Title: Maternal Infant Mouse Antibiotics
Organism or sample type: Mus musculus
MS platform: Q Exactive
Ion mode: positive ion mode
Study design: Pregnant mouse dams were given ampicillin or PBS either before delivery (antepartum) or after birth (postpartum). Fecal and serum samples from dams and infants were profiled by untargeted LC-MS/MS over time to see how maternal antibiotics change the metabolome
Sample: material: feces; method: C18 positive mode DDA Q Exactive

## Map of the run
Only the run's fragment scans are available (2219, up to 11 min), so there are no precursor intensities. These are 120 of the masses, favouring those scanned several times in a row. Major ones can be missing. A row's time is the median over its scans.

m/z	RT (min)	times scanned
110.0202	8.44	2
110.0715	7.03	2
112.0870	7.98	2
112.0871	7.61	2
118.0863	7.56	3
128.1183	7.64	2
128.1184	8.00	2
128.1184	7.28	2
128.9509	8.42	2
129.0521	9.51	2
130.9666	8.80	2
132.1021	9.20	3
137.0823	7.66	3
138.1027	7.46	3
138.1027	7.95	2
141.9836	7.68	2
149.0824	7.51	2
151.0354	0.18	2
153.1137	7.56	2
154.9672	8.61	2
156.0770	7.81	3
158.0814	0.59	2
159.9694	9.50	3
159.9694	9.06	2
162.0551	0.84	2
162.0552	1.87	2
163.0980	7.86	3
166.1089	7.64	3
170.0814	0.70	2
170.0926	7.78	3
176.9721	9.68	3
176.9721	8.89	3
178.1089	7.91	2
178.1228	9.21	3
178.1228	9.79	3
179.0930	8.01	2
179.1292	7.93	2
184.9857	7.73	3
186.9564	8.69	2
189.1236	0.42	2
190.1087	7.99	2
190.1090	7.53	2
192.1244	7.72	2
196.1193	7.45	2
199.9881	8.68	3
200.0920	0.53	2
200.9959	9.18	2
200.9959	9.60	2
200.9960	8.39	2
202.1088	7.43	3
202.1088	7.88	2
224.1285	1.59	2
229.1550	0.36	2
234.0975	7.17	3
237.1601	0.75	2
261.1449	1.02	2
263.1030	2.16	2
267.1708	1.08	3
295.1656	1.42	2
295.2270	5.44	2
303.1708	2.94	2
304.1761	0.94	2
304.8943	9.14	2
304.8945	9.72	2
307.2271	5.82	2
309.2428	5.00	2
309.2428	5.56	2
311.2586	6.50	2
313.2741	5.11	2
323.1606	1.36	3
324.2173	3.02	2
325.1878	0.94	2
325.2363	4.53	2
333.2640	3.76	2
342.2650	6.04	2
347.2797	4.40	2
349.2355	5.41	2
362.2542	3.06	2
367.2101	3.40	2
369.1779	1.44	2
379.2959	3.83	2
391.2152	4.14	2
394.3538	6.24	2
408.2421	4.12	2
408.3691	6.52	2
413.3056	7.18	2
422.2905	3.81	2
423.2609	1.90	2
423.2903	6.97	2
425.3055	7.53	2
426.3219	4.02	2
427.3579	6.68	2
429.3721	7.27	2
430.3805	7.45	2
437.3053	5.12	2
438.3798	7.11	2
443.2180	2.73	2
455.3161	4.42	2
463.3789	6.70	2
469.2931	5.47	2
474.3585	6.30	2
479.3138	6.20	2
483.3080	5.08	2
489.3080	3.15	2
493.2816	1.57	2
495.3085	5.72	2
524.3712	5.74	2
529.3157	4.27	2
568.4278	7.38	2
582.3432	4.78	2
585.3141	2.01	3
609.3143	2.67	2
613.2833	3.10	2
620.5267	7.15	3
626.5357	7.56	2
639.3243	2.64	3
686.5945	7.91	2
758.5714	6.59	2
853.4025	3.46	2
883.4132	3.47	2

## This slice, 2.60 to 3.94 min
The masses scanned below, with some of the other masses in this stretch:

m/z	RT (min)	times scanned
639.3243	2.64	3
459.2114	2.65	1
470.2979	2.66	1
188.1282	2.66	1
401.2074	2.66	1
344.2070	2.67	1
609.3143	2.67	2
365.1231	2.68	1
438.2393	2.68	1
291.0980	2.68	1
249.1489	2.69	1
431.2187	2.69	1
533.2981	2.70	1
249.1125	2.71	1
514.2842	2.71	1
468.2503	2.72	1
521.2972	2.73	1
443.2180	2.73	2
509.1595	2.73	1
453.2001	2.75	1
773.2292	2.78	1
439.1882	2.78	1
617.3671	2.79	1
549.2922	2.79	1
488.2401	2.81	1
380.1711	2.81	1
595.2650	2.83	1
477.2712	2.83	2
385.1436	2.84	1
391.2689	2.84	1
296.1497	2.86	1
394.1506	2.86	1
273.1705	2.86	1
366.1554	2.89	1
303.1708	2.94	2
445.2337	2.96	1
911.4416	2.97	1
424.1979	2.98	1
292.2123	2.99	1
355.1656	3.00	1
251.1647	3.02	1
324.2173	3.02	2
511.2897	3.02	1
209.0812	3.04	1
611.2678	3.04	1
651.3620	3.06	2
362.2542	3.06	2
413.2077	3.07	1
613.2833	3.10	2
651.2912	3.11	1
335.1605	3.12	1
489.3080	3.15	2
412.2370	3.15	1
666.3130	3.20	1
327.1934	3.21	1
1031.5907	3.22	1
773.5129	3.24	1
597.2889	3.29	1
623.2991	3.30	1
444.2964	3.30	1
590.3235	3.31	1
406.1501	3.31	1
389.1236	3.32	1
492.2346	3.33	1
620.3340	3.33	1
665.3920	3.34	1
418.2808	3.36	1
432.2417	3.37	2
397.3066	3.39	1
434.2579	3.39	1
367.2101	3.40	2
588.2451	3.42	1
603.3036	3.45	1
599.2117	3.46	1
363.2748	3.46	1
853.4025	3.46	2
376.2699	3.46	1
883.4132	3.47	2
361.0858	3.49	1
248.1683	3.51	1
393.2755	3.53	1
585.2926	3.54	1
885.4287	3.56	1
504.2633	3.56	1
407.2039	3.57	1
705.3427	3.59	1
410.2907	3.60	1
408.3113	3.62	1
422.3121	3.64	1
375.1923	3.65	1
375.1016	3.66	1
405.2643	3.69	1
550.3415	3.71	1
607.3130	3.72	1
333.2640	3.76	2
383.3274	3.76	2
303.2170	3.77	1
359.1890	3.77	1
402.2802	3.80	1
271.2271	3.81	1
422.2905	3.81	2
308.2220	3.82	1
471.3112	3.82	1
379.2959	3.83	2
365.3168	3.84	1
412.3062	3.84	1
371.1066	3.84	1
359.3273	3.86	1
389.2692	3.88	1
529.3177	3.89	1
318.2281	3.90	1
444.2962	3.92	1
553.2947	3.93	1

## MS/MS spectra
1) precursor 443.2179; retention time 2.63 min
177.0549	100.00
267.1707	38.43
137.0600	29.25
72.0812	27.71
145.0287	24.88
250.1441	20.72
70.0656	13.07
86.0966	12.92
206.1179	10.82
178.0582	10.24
Tentative composition C24H31N2O6+.
Peak formulas, by exact mass:
267.1707 = C14H23N2O3+
250.1441 = C14H20NO3+
206.1179 = C12H16NO2+
177.0549 = C10H9O3+
145.0287 = C9H5O2+
137.0600 = C8H9O2+
86.0966 = C5H12N+
72.0812 = C4H10N+
70.0656 = C4H8N+

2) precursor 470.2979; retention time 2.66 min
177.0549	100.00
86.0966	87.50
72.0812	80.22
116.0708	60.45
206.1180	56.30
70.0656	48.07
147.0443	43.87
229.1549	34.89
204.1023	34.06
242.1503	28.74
Likely formula C22H39N5O6 ([M+H]+, ion C22H40N5O6+).
Peak formulas, by exact mass:
242.1503 = C11H20N3O3+
229.1549 = C11H21N2O3+
206.1180 = C12H16NO2+
204.1023 = C12H14NO2+
177.0549 = C10H9O3+
147.0443 = C9H7O2+
116.0708 = C5H10NO2+
86.0966 = C5H12N+
72.0812 = C4H10N+
70.0656 = C4H8N+
Ranked candidates for C22H39N5O6 [M+H]+:
Gln-Leu-Leu-Pro, CC(C)CC(NC(=O)C(N)CCC(N)=O)C(=O)NC(CC(C)C)C(=O)N1CCCC1C(=O)O 11%
something else 89%

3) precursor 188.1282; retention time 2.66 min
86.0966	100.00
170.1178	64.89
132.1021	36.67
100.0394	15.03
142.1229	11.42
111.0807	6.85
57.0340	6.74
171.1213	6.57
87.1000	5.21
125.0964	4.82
Likely formula C9H17NO3 ([M+H]+, ion C9H18NO3+). Likely class: Carboxylic acids and derivatives.
Peak formulas, by exact mass:
170.1178 = C9H16NO2+ (loss of H2O)
142.1229 = C8H16NO+ (loss of CH2O2)
132.1021 = C6H14NO2+ (loss of C3H4O)
125.0964 = C8H13O+ (loss of CH5NO2)
111.0807 = C7H11O+ (loss of C2H7NO2)
100.0394 = C4H6NO2+ (loss of C5H12O)
86.0966 = C5H12N+
57.0340 = C3H5O+
Ranked candidates for C9H17NO3 [M+H]+:
4-methyl-2-(propanoylamino)pentanoic acid, CCC(=O)NC(CC(C)C)C(=O)O 20%
something else 80%

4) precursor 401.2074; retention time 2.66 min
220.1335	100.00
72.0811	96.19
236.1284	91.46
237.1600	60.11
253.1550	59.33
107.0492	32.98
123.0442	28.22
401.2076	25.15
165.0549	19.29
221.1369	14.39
Composition C22H29N2O5+; not identified further. Likely class: Phenols.
Peak formulas, by exact mass:
401.2076 = C22H29N2O5+ (precursor)
253.1550 = C13H21N2O3+
237.1600 = C13H21N2O2+
236.1284 = C13H18NO3+
220.1335 = C13H18NO2+
165.0549 = C9H9O3+
123.0442 = C7H7O2+
107.0492 = C7H7O+
72.0811 = C4H10N+

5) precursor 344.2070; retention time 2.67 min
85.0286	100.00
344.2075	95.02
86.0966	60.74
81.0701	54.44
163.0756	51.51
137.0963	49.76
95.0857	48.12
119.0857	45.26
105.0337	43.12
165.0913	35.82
[M+H]+ of CAR 10:2;O2, C17H29NO6 (rule-based lipid annotation).
Peak formulas, by exact mass:
344.2075 = C17H30NO6+ (precursor)
165.0913 = C10H13O2+
163.0756 = C10H11O2+
137.0963 = C9H13O+
119.0857 = C9H11+
105.0337 = C7H5O+
95.0857 = C7H11+
86.0966 = C5H12N+
85.0286 = C4H5O2+
81.0701 = C6H9+

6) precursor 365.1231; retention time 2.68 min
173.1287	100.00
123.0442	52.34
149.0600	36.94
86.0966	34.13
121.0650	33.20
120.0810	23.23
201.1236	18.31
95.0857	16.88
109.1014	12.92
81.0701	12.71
Low-mass fragments fit 173.1287 C8H17N2O2+, 123.0442 C7H7O2+, 121.0650 C8H9O+, 120.0810 C8H10N+, 109.1014 C8H13+, 95.0857 C7H11+, 86.0966 C5H12N+, 81.0701 C6H9+.

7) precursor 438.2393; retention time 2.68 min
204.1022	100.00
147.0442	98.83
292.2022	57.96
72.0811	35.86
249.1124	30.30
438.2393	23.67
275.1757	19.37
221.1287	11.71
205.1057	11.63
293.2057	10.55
Formula C25H31N3O4, ion [M+H]+. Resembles Dicoumaroyl Spermidine (O=C(C=Cc1ccc(O)cc1)NCCCCNCCCNC(=O)C=Cc1ccc(O)cc1) but not peak for peak; possibly an isomer. (Benzenoids / Benzene and substituted derivatives).
Peak formulas, by exact mass:
438.2393 = C25H32N3O4+ (precursor)
292.2022 = C16H26N3O2+
275.1757 = C16H23N2O2+
221.1287 = C12H17N2O2+
204.1022 = C12H14NO2+
147.0442 = C9H7O2+
72.0811 = C4H10N+

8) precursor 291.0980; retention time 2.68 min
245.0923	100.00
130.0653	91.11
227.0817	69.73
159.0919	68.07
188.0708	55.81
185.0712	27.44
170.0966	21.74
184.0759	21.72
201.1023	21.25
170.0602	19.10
Composition C14H15N2O5+; not identified further. Likely class: Carboxylic acids and derivatives.
Peak formulas, by exact mass:
245.0923 = C13H13N2O3+ (loss of CH2O2)
227.0817 = C13H11N2O2+ (loss of CH2O2 + H2O)
201.1023 = C12H13N2O+ (loss of C2H2O4)
188.0708 = C11H10NO2+
185.0712 = C11H9N2O+
184.0759 = C12H10NO+
170.0966 = C12H12N+
170.0602 = C11H8NO+
159.0919 = C10H11N2+
130.0653 = C9H8N+

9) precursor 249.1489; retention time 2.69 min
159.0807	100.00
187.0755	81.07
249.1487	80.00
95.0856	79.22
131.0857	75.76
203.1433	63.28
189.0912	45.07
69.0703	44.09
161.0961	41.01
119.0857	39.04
Composition C15H21O3+; not identified further.
Peak formulas, by exact mass:
249.1487 = C15H21O3+ (precursor)
203.1433 = C14H19O+ (loss of CH2O2)
189.0912 = C12H13O2+ (loss of C3H8O)
187.0755 = C12H11O2+
161.0961 = C11H13O+ (loss of C4H8O2)
159.0807 = C11H11O+ (loss of C4H10O2)
131.0857 = C10H11+
119.0857 = C9H11+
95.0856 = C7H11+
69.0703 = C5H9+

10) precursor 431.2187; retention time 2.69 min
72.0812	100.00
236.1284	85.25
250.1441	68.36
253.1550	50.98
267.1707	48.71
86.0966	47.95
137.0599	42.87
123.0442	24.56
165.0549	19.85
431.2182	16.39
Likely formula C23H30N2O6 ([M+H]+, ion C23H31N2O6+). Likely class: Phenols.
Peak formulas, by exact mass:
431.2182 = C23H31N2O6+ (precursor)
267.1707 = C14H23N2O3+
253.1550 = C13H21N2O3+
250.1441 = C14H20NO3+
236.1284 = C13H18NO3+
165.0549 = C9H9O3+
137.0599 = C8H9O2+
123.0442 = C7H7O2+
86.0966 = C5H12N+
72.0812 = C4H10N+
Ranked candidates for C23H30N2O6 [M+H]+:
COc1cc(CCC(=O)NCCCCNC(=O)CCc2ccc(O)c(O)c2)ccc1O (in silico) 20%
COc1ccc(CCC(=O)NCCCCNC(=O)CCc2ccc(O)c(O)c2)cc1O (in silico) 3%
something else 77%

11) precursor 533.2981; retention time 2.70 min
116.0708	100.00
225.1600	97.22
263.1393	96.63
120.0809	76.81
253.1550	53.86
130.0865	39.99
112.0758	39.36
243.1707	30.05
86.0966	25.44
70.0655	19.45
Likely formula C27H40N4O7 ([M+H]+, ion C27H41N4O7+).
Peak formulas, by exact mass:
263.1393 = C14H19N2O3+
253.1550 = C13H21N2O3+
243.1707 = C12H23N2O3+
225.1600 = C12H21N2O2+
130.0865 = C6H12NO2+
120.0809 = C8H10N+
116.0708 = C5H10NO2+
112.0758 = C6H10NO+
86.0966 = C5H12N+
70.0655 = C4H8N+

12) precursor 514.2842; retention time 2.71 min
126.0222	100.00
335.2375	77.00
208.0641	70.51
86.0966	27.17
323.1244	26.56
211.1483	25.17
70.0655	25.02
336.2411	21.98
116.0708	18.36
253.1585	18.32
Composition C26H44NO7S+; not identified further. Likely class: Steroids and steroid derivatives.
Peak formulas, by exact mass:
335.2375 = C24H31O+
253.1585 = C18H21O+
211.1483 = C16H19+
208.0641 = C7H14NO4S+
126.0222 = C2H8NO3S+
116.0708 = C5H10NO2+
86.0966 = C5H12N+
70.0655 = C4H8N+

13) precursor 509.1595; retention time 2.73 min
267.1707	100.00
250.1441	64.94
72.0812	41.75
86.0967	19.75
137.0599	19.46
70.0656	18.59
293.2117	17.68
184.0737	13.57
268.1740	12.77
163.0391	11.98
Low-mass fragments fit 137.0599 C8H9O2+, 86.0967 C5H12N+, 72.0812 C4H10N+, 70.0656 C4H8N+. Candidate ion formulas, none certain: C23H29N2O9S+, score 0.42.

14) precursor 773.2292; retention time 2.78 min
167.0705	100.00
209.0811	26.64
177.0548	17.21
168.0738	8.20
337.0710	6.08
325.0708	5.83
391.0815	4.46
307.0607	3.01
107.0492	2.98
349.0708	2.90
Composition C37H41O18+; not identified further. Likely class: Flavonoids.
Peak formulas, by exact mass:
391.0815 = C22H15O7+
337.0710 = C19H13O6+
325.0708 = C18H13O6+
209.0811 = C11H13O4+
177.0548 = C10H9O3+
167.0705 = C9H11O3+

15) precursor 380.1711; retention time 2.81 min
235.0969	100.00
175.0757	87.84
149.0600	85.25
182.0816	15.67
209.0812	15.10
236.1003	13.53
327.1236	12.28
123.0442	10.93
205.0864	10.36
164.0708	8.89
Likely formula C19H22O7 ([M+NH4]+, ion C19H26NO7+).
Peak formulas, by exact mass:
327.1236 = C19H19O5+ (loss of 2 H2O + NH3)
235.0969 = C13H15O4+
209.0812 = C11H13O4+
205.0864 = C12H13O3+
182.0816 = C9H12NO3+
175.0757 = C11H11O2+
164.0708 = C9H10NO2+
149.0600 = C9H9O2+
123.0442 = C7H7O2+

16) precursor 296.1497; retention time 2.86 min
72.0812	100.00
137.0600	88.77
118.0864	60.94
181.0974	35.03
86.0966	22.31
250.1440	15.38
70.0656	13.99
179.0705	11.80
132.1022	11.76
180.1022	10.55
Likely formula C15H21NO5 ([M+H]+, ion C15H22NO5+). Likely class: Carboxylic acids and derivatives.
Peak formulas, by exact mass:
250.1440 = C14H20NO3+ (loss of CH2O2)
180.1022 = C10H14NO2+
179.0705 = C10H11O3+
137.0600 = C8H9O2+
132.1022 = C6H14NO2+
118.0864 = C5H12NO2+
86.0966 = C5H12N+
72.0812 = C4H10N+
70.0656 = C4H8N+
Ranked candidates for C15H21NO5 [M+H]+:
COc1cc(CCC(=O)NC(C(=O)O)C(C)C)ccc1O (in silico) 14%
something else 86%

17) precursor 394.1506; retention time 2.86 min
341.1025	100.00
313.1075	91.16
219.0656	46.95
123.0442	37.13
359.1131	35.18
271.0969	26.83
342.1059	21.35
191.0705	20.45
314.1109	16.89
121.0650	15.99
Likely formula C19H20O8 ([M+NH4]+, ion C19H24NO8+).
Peak formulas, by exact mass:
359.1131 = C19H19O7+ (loss of H2O + NH3)
341.1025 = C19H17O6+ (loss of 2 H2O + NH3)
313.1075 = C18H17O5+
271.0969 = C16H15O4+
219.0656 = C12H11O4+
191.0705 = C11H11O3+
123.0442 = C7H7O2+
121.0650 = C8H9O+

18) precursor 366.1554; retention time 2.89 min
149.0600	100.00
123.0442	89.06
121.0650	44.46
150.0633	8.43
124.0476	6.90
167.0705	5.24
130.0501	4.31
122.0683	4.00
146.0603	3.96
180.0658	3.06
Likely formula C18H20O7 ([M+NH4]+, ion C18H24NO7+).
Peak formulas, by exact mass:
167.0705 = C9H11O3+
149.0600 = C9H9O2+
123.0442 = C7H7O2+
121.0650 = C8H9O+

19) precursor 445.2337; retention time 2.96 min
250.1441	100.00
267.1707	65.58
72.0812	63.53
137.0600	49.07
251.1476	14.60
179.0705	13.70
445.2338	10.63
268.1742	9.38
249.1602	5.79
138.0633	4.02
Tentatively JBIR-94, COc1cc(CCC(=O)NCCCCNC(=O)CCc2ccc(O)c(OC)c2)ccc1O (C24H32N2O6, [M+H]+).
Peak formulas, by exact mass:
445.2338 = C24H33N2O6+ (precursor)
267.1707 = C14H23N2O3+
250.1441 = C14H20NO3+
249.1602 = C14H21N2O2+
179.0705 = C10H11O3+
137.0600 = C8H9O2+
72.0812 = C4H10N+
Ranked candidates for C24H32N2O6 [M+H]+:
JBIR-94, COc1cc(CCC(=O)NCCCCNC(=O)CCc2ccc(O)c(OC)c2)ccc1O 70%
something else 30%

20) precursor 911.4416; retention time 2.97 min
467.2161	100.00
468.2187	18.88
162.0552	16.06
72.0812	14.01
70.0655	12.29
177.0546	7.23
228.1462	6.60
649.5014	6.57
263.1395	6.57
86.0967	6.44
Appears at about the same time as scan 19, and together they fit one molecule, C24H32N2O6, as [M+H]+ there and [2M+Na]+ here. Tentatively JBIR-94, COc1cc(CCC(=O)NCCCCNC(=O)CCc2ccc(O)c(OC)c2)ccc1O (C24H32N2O6, [2M+Na]+). Likely class: Phenols. This ion alone may not settle the call.
Peak formulas, by exact mass:
467.2161 = C24H32N2NaO6+
263.1395 = C14H19N2O3+
177.0546 = C10H9O3+
162.0552 = C9H8NO2+
86.0967 = C5H12N+
72.0812 = C4H10N+
70.0655 = C4H8N+

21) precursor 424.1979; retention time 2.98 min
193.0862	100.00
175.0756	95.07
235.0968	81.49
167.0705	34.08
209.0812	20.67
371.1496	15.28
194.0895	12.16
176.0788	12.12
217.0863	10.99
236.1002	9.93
Likely formula C21H26O8 ([M+NH4]+, ion C21H30NO8+).
Peak formulas, by exact mass:
371.1496 = C21H23O6+ (loss of 2 H2O + NH3)
235.0968 = C13H15O4+
217.0863 = C13H13O3+
209.0812 = C11H13O4+
193.0862 = C11H13O3+
175.0756 = C11H11O2+
167.0705 = C9H11O3+

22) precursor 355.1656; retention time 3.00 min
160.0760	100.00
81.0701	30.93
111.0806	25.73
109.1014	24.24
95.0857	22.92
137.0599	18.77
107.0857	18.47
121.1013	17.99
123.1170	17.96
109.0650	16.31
Composition C20H23N2O4+; not identified further. Likely class: Phenols. A better scan would help confirm this.
Peak formulas, by exact mass:
160.0760 = C10H10NO+
137.0599 = C8H9O2+
123.1170 = C9H15+
111.0806 = C7H11O+
109.1014 = C8H13+
109.0650 = C7H9O+
107.0857 = C8H11+
95.0857 = C7H11+
81.0701 = C6H9+

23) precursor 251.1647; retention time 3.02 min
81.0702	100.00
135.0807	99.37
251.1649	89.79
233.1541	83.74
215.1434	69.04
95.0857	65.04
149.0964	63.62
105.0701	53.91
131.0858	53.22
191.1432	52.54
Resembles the [M+H-H2O]+ spectrum of 5-hydroxyculmorin (CC1(C)C(O)CCC2(C)C3C(O)CC2(C)C(O)C31, m/z 237.1849); the precursor differs by +O -H2. That gives C15H23O3+. Reads as CH2 oxidized to a carbonyl. The link is tentative.
Peak formulas, by exact mass:
251.1649 = C15H23O3+ (precursor)
233.1541 = C15H21O2+ (loss of H2O)
215.1434 = C15H19O+ (loss of 2 H2O)
191.1432 = C13H19O+ (loss of C2H4O2)
149.0964 = C10H13O+
135.0807 = C9H11O+
131.0858 = C10H11+
105.0701 = C8H9+
95.0857 = C7H11+
81.0702 = C6H9+

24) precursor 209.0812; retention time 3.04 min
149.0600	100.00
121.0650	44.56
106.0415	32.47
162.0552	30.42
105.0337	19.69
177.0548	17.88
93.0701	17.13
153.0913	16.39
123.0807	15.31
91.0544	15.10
Composition C11H13O4+; not identified further.
Peak formulas, by exact mass:
177.0548 = C10H9O3+ (loss of CH4O)
153.0913 = C9H13O2+ (loss of C2O2)
149.0600 = C9H9O2+ (loss of C2H4O2)
123.0807 = C8H11O+ (loss of C3H2O3)
121.0650 = C8H9O+ (loss of C3H4O3)
106.0415 = C7H6O+•
105.0337 = C7H5O+
93.0701 = C7H9+
91.0544 = C7H7+

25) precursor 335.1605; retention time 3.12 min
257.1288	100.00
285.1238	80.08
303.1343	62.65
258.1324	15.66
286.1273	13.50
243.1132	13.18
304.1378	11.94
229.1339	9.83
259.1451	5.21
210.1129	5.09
Likely formula C17H22N2O5 ([M+H]+, ion C17H23N2O5+).
Peak formulas, by exact mass:
303.1343 = C16H19N2O4+ (loss of CH4O)
285.1238 = C16H17N2O3+
259.1451 = C15H19N2O2+ (loss of C2H4O3)
257.1288 = C15H17N2O2+ (loss of C2H6O3)
243.1132 = C14H15N2O2+ (loss of C3H8O3)
229.1339 = C14H17N2O+
210.1129 = C11H16NO3+

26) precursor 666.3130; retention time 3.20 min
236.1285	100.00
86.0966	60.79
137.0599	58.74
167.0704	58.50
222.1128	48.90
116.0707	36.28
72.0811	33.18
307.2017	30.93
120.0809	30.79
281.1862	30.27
Low-mass fragments fit 137.0599 C8H9O2+, 120.0809 C8H10N+, 116.0707 C5H10NO2+, 86.0966 C5H12N+, 72.0811 C4H10N+.

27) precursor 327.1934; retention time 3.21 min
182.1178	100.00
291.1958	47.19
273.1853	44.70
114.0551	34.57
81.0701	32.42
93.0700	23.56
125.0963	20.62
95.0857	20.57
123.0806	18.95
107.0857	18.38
Low-mass fragments fit 125.0963 C8H13O+, 123.0806 C8H11O+, 114.0551 C5H8NO2+, 107.0857 C8H11+, 95.0857 C7H11+, 93.0700 C7H9+, 81.0701 C6H9+.

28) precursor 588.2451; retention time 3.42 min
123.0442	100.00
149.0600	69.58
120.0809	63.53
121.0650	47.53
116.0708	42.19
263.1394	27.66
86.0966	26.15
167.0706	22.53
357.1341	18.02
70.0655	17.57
Candidate ion formulas, none certain: C30H38NO11+, score 0.80. Assuming C30H38NO11+: peaks explained: 357.1341 C20H21O6+, 167.0706 C9H11O3+, 149.0600 C9H9O2+, 123.0442 C7H7O2+, 121.0650 C8H9O+.

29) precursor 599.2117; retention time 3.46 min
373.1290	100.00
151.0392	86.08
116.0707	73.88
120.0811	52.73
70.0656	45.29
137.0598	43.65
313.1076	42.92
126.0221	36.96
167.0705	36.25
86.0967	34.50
Low-mass fragments fit 120.0811 C8H10N+, 116.0707 C5H10NO2+, 86.0967 C5H12N+, 70.0656 C4H8N+.

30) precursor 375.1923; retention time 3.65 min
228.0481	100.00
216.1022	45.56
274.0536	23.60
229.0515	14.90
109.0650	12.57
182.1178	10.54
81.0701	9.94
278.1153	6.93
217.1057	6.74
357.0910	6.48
Likely formula C20H26N2O5 ([M+H]+, ion C20H27N2O5+). Much of the strong signal is not assigned to this ion.

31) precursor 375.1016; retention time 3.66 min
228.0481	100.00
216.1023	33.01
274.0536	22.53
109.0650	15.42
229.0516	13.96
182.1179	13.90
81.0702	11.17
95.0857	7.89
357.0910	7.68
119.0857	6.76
Ion C18H19N2O5S+; neutral C18H18N2O5S, RDBE 11; structure open.
Peak formulas, by exact mass:
357.0910 = C18H17N2O4S+ (loss of H2O)
274.0536 = C14H12NO3S+
228.0481 = C13H10NOS+
216.1023 = C13H14NO2+
119.0857 = C9H11+
109.0650 = C7H9O+
95.0857 = C7H11+
81.0702 = C6H9+

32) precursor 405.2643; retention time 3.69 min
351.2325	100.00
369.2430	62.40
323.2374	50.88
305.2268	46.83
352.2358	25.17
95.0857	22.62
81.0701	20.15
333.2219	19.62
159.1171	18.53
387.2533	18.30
Tentative: 3a-7,12-diketo-cholanic-acid (C24H36O5, [M+H]+), CC(CCC(=O)O)C1CCC2C3C(=O)CC4CC(O)CCC4(C)C3CC(=O)C12C, or a close isomer.
Peak formulas, by exact mass:
387.2533 = C24H35O4+ (loss of H2O)
369.2430 = C24H33O3+ (loss of 2 H2O)
351.2325 = C24H31O2+ (loss of 3 H2O)
333.2219 = C24H29O+
323.2374 = C23H31O+
305.2268 = C23H29+
159.1171 = C12H15+
95.0857 = C7H11+

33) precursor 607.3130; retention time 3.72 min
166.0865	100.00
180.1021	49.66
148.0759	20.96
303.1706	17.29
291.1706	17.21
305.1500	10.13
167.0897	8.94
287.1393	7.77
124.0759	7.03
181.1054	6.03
Composition C33H43N4O7+; not identified further.
Peak formulas, by exact mass:
305.1500 = C16H21N2O4+
303.1706 = C17H23N2O3+
291.1706 = C16H23N2O3+
287.1393 = C16H19N2O3+
180.1021 = C10H14NO2+
166.0865 = C9H12NO2+
148.0759 = C9H10NO+
124.0759 = C7H10NO+

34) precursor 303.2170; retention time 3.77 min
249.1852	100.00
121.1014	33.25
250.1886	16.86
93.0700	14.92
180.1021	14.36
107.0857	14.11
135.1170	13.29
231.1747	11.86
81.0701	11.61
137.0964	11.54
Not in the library, but it fragments like 13,14-dihydro Prostaglandin F1-alpha (CCCCCC(O)CCC1C(O)CC(O)C1CCCCCCC(=O)O) offset by -56.0626 = -C4H8. So [M+H]+ of C16H30O5. The scaffold is a hypothesis.
Peak formulas, by exact mass:
249.1852 = C16H25O2+ (loss of 3 H2O)
231.1747 = C16H23O+
135.1170 = C10H15+
107.0857 = C8H11+
93.0700 = C7H9+
81.0701 = C6H9+

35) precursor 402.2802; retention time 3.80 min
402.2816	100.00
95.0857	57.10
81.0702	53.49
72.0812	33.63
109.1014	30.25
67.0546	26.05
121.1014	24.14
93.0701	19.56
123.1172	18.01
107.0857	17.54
Candidate ion formulas, none certain: C28H36NO+, score 0.66. If right, neutral C28H35NO, [M+H]+. Assuming C28H36NO+: assigned product ions: 123.1172 C9H15+, 109.1014 C8H13+, 107.0857 C8H11+, 95.0857 C7H11+, 93.0701 C7H9+, 81.0702 C6H9+, 72.0812 C4H10N+, 67.0546 C5H7+.

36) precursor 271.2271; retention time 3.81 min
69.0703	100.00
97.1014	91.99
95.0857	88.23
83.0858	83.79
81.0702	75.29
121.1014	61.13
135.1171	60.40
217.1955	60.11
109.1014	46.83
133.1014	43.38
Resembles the [M+H]+ spectrum of FA 16:1 (m/z 255.2319); the precursor differs by +O. So [M+H]+ of C16H30O3. Suggests an extra oxygen (hydroxylated or oxidized form). The scaffold is a hypothesis.
Peak formulas, by exact mass:
135.1171 = C10H15+
109.1014 = C8H13+
97.1014 = C7H13+
95.0857 = C7H11+
83.0858 = C6H11+
81.0702 = C6H9+
69.0703 = C5H9+

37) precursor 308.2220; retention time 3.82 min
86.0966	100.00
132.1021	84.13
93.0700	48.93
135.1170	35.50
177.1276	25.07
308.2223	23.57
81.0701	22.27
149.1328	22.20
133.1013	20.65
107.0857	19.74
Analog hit: JA-L-Ile | CCC=CCC1C(=O)CCC1CC(=O)NC(C(=O)O)C(C)CC | [M+H]+ | delta -15.9949 | -O. Likely C18H29NO3, observed as [M+H]+. Probably one oxygen fewer (a deoxy form); the site is not known. The scaffold is a hypothesis.
Peak formulas, by exact mass:
308.2223 = C18H30NO3+ (precursor)
177.1276 = C12H17O+
149.1328 = C11H17+
135.1170 = C10H15+
133.1013 = C10H13+
132.1021 = C6H14NO2+
107.0857 = C8H11+
93.0700 = C7H9+
86.0966 = C5H12N+
81.0701 = C6H9+

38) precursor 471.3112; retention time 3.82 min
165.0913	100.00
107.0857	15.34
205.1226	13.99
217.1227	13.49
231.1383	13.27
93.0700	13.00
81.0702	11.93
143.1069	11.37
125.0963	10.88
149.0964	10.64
Composition C29H43O5+; not identified further.
Peak formulas, by exact mass:
231.1383 = C15H19O2+
217.1227 = C14H17O2+
205.1226 = C13H17O2+
165.0913 = C10H13O2+
149.0964 = C10H13O+
143.1069 = C8H15O2+
125.0963 = C8H13O+
107.0857 = C8H11+
93.0700 = C7H9+
81.0702 = C6H9+

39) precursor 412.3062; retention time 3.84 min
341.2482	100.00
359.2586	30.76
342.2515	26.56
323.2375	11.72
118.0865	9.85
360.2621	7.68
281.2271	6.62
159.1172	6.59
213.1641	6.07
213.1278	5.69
Composition C23H42NO5+; not identified further. Likely class: Steroids and steroid derivatives.
Peak formulas, by exact mass:
359.2586 = C23H35O3+ (loss of 2 H2O + NH3)
341.2482 = C23H33O2+
323.2375 = C23H31O+
281.2271 = C21H29+
213.1641 = C16H21+
213.1278 = C15H17O+
159.1172 = C12H15+

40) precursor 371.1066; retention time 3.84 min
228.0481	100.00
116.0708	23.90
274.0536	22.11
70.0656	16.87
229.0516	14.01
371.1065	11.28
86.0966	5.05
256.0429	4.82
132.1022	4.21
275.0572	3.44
Tentative composition C19H19N2O4S+. Likely class: Carboxylic acids and derivatives.
Peak formulas, by exact mass:
371.1065 = C19H19N2O4S+ (precursor)
274.0536 = C14H12NO3S+ (loss of C5H7NO)
256.0429 = C14H10NO2S+
228.0481 = C13H10NOS+
116.0708 = C5H10NO2+
86.0966 = C5H12N+
70.0656 = C4H8N+

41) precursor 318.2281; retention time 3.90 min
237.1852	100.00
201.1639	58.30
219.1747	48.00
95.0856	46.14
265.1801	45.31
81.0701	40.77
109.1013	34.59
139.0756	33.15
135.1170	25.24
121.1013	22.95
Likely formula C16H28O5 ([M+NH4]+, ion C16H32NO5+).
Peak formulas, by exact mass:
265.1801 = C16H25O3+ (loss of 2 H2O + NH3)
237.1852 = C15H25O2+
219.1747 = C15H23O+
201.1639 = C15H21+
139.0756 = C8H11O2+
135.1170 = C10H15+
109.1013 = C8H13+
95.0856 = C7H11+
81.0701 = C6H9+

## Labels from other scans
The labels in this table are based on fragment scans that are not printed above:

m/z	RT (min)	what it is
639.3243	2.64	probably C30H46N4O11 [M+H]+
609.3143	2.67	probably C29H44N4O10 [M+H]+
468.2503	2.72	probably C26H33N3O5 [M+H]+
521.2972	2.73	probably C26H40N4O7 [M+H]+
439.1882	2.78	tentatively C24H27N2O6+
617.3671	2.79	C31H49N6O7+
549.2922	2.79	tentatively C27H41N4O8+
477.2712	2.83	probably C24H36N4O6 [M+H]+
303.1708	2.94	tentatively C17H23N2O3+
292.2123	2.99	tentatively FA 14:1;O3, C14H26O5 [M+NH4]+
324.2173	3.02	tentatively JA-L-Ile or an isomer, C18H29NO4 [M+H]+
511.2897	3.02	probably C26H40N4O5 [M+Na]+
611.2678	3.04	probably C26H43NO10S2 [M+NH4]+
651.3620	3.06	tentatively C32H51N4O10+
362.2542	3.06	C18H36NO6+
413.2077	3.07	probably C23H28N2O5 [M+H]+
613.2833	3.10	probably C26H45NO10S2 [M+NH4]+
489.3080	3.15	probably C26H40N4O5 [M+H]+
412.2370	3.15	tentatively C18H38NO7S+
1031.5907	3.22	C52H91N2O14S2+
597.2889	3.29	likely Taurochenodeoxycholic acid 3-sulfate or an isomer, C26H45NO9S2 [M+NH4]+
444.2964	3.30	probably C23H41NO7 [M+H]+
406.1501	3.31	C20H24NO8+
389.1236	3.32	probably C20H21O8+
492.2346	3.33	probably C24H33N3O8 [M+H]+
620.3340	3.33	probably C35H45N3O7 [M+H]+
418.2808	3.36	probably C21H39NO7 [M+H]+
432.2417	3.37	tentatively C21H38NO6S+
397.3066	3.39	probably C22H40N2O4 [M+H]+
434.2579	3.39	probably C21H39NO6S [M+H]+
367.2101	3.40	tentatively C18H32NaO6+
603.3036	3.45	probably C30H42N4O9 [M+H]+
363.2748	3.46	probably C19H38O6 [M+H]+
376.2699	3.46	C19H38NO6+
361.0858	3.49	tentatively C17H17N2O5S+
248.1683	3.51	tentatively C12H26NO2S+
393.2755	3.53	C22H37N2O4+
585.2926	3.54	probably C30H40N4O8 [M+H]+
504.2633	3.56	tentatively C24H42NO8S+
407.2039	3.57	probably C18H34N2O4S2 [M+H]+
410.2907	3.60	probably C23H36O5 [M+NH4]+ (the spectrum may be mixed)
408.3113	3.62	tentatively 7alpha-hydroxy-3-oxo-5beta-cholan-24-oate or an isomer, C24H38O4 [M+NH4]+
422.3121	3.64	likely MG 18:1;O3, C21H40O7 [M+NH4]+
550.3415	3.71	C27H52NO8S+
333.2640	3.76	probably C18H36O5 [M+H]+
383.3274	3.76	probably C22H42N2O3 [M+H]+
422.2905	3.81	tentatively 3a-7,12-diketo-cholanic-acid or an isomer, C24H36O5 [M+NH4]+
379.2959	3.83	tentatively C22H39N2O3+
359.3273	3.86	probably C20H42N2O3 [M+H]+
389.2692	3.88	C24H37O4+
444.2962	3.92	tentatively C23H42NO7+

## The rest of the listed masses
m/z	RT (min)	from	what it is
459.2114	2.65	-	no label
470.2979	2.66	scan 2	probably C22H39N5O6 [M+H]+
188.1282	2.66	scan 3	probably C9H17NO3 [M+H]+
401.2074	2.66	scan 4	C22H29N2O5+
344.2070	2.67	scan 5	CAR 10:2;O2, C17H29NO6 [M+H]+
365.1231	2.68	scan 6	no label
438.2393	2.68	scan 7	tentatively Dicoumaroyl Spermidine or an isomer, C25H31N3O4 [M+H]+
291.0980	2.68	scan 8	C14H15N2O5+
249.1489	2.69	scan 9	C15H21O3+
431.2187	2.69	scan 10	probably C23H30N2O6 [M+H]+
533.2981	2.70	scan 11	probably C27H40N4O7 [M+H]+
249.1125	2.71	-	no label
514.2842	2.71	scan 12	C26H44NO7S+
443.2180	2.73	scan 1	tentatively C24H31N2O6+
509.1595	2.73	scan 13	no label
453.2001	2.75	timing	probably [M+Na]+ of the molecule that gives 431.2187 (C23H30N2O6)
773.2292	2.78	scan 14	C37H41O18+
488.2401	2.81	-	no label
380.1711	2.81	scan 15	probably C19H22O7 [M+NH4]+
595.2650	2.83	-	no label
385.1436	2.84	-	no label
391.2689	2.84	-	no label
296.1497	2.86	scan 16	probably C15H21NO5 [M+H]+
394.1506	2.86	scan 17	probably C19H20O8 [M+NH4]+
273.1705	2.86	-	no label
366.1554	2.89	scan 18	probably C18H20O7 [M+NH4]+
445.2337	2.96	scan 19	tentatively JBIR-94, C24H32N2O6 [M+H]+
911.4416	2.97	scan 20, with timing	probably [2M+Na]+ of the molecule that gives 445.2337 (tentatively JBIR-94)
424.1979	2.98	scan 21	probably C21H26O8 [M+NH4]+
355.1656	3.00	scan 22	probably C20H23N2O4+
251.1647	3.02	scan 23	C15H23O3+
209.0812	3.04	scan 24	C11H13O4+
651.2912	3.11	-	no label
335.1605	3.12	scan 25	probably C17H22N2O5 [M+H]+
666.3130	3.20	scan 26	no label
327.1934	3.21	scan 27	no label
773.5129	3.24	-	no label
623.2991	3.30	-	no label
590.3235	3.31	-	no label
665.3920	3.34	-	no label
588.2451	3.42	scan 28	no label
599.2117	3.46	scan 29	no label
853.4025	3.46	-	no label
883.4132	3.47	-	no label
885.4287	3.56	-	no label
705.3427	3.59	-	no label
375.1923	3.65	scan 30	probably C20H26N2O5 [M+H]+ (the spectrum may be mixed)
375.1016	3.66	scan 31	C18H19N2O5S+
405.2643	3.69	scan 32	tentatively 3a-7,12-diketo-cholanic-acid or an isomer, C24H36O5 [M+H]+
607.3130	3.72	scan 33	C33H43N4O7+
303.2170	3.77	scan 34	probably C16H30O5 [M+H]+
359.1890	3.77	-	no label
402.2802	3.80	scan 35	no label
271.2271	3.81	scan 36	probably C16H30O3 [M+H]+
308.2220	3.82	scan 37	probably C18H29NO3 [M+H]+
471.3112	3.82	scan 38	C29H43O5+
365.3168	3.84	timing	probably [M+H-H2O]+ of the molecule that gives 383.3274 (C22H42N2O3)
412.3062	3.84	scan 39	C23H42NO5+
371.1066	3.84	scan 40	tentatively C19H19N2O4S+
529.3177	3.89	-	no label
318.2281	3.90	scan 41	probably C16H28O5 [M+NH4]+
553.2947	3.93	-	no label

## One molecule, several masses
- At 2.69 min, 2 masses probably come from one molecule, C23H30N2O6: 431.2187 [M+H]+ and 453.2001 [M+Na]+.
- At 2.96 min, 2 masses probably come from one molecule, tentatively JBIR-94 (C24H32N2O6): 445.2337 [M+H]+ and 911.4416 [2M+Na]+.
- At 3.76 min, 2 masses probably come from one molecule, C22H42N2O3: 383.3274 [M+H]+ and 365.3168 [M+H-H2O]+.